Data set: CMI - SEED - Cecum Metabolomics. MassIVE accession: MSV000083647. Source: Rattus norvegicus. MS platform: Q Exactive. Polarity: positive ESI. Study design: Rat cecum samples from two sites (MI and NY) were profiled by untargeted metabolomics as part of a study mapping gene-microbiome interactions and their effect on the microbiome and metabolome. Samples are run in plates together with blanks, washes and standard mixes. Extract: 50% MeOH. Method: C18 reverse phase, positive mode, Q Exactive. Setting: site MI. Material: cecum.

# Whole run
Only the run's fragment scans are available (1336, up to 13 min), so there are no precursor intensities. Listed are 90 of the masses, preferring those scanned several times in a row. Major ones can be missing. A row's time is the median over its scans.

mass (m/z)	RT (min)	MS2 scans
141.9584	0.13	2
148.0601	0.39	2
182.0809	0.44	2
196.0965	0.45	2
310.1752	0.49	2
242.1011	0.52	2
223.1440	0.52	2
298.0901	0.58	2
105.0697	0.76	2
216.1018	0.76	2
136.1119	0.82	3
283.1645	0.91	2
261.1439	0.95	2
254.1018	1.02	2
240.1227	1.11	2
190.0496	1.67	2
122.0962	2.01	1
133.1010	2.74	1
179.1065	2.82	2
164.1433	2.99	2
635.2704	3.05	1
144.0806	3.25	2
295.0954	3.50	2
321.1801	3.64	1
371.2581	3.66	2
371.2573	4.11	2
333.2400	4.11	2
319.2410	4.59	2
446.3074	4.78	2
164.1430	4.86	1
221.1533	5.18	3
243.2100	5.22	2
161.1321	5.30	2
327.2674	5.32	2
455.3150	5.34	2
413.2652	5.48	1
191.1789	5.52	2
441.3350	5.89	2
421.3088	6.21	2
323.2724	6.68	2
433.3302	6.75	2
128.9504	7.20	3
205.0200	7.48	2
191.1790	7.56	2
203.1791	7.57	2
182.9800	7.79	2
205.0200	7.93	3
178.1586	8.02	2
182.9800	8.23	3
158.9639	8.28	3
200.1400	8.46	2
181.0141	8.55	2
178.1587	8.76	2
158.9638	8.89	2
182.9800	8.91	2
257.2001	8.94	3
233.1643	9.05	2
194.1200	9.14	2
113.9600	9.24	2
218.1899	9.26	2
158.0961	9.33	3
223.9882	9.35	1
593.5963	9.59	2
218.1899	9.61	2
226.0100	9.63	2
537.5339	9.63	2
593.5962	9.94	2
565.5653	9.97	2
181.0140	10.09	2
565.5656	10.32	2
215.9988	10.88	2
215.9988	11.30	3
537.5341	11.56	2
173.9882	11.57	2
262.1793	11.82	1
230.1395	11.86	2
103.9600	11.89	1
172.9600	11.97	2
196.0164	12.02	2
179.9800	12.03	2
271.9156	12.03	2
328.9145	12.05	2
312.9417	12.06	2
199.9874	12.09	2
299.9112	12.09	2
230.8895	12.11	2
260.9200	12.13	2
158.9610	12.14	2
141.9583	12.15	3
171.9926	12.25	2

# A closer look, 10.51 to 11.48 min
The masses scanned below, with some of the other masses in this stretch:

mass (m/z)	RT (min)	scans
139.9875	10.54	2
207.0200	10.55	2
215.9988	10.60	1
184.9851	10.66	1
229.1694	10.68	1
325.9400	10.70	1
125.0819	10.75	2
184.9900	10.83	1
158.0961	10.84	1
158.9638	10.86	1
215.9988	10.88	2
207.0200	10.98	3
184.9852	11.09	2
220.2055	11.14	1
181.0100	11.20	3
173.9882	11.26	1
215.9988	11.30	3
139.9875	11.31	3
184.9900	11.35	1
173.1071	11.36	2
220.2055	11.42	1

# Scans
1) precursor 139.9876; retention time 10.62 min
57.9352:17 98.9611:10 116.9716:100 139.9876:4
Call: Reads as inorganic or metal-containing ion.

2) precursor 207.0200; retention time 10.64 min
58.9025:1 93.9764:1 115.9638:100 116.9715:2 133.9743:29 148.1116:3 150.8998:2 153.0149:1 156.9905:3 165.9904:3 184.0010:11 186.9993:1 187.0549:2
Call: Reads as inorganic or metal-containing ion. A better scan would help confirm this.

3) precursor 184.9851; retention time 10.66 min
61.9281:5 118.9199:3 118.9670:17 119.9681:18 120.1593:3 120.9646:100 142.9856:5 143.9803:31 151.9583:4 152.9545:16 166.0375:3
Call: Reads as inorganic or metal-containing ion.

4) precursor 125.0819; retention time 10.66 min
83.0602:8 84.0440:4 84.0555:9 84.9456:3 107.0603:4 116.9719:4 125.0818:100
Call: Ion formula probably C5H9N4+.
Peak assignments: m/z 83.0602 C4H7N2+ (CH2N2 lost); m/z 84.0555 C3H6N3+ (C2H3N lost); m/z 125.0818 C5H9N4+ precursor

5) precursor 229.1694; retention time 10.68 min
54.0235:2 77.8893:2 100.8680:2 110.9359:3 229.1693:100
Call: Ion formula probably C15H21N2+. A better scan would help confirm this.

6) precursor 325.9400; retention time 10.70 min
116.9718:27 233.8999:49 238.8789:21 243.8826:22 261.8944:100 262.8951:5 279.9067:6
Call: Reads as inorganic or metal-containing ion.

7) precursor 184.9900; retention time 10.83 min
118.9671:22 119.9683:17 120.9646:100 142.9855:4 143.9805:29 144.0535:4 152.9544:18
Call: Reads as inorganic or metal-containing ion.

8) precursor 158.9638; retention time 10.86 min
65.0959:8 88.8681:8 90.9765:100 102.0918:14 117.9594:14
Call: Reads as salt cluster ion.

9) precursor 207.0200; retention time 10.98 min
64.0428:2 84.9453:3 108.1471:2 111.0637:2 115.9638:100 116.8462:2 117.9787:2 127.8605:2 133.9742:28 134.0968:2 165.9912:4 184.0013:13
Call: Reads as inorganic or metal-containing ion. A better scan would help confirm this.

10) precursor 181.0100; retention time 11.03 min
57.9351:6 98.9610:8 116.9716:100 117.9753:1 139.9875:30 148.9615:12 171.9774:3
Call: Reads as inorganic or metal-containing ion.

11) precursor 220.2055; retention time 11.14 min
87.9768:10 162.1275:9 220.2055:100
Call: Ion formula probably C15H26N+. A better scan would help confirm this.

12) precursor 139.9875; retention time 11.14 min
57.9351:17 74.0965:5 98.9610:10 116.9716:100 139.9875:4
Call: Reads as inorganic or metal-containing ion.

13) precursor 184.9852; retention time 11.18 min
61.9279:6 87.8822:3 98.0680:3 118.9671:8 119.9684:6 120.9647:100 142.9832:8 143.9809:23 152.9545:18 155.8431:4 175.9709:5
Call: Reads as inorganic or metal-containing ion.

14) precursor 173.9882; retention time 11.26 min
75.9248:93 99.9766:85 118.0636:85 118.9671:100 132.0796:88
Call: Reads as inorganic or metal-containing ion.

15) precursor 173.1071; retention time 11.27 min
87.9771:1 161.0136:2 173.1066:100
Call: Ion formula probably C11H13N2+. A better scan would help confirm this.

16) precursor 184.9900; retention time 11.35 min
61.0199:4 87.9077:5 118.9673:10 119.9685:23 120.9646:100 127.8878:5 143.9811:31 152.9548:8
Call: Reads as inorganic or metal-containing ion.

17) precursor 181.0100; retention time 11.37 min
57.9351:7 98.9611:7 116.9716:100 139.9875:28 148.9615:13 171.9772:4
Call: Reads as inorganic or metal-containing ion.

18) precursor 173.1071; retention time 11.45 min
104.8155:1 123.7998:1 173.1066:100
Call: Ion formula probably C11H13N2+. A better scan would help confirm this.

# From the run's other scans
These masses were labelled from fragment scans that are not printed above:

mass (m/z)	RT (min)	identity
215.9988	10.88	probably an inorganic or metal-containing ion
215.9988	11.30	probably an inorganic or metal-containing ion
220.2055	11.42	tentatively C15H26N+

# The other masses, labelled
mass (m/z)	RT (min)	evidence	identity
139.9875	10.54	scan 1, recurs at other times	probably an inorganic or metal-containing ion (perhaps background, or a peak's tail)
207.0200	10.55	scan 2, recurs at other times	probably an inorganic or metal-containing ion (perhaps background, or a peak's tail)
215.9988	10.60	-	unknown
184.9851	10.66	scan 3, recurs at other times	probably an inorganic or metal-containing ion (perhaps background, or a peak's tail)
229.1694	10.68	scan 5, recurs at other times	tentatively C15H21N2+ (perhaps background, or a peak's tail)
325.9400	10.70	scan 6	probably an inorganic or metal-containing ion
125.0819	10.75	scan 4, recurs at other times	tentatively C5H9N4+ (perhaps background, or a peak's tail)
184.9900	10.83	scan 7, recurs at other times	probably an inorganic or metal-containing ion (perhaps background, or a peak's tail)
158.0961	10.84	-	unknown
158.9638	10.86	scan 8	probably a salt cluster ion
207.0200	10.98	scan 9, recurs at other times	probably an inorganic or metal-containing ion (perhaps background, or a peak's tail)
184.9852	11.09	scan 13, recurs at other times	probably an inorganic or metal-containing ion (perhaps background, or a peak's tail)
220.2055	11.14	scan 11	tentatively C15H26N+
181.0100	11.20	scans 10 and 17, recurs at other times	probably an inorganic or metal-containing ion (perhaps background, or a peak's tail)
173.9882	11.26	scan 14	probably an inorganic or metal-containing ion
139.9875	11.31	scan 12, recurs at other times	probably an inorganic or metal-containing ion (perhaps background, or a peak's tail)
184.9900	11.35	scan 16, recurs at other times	probably an inorganic or metal-containing ion (perhaps background, or a peak's tail)
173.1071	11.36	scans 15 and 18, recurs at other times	tentatively C11H13N2+ (perhaps background, or a peak's tail)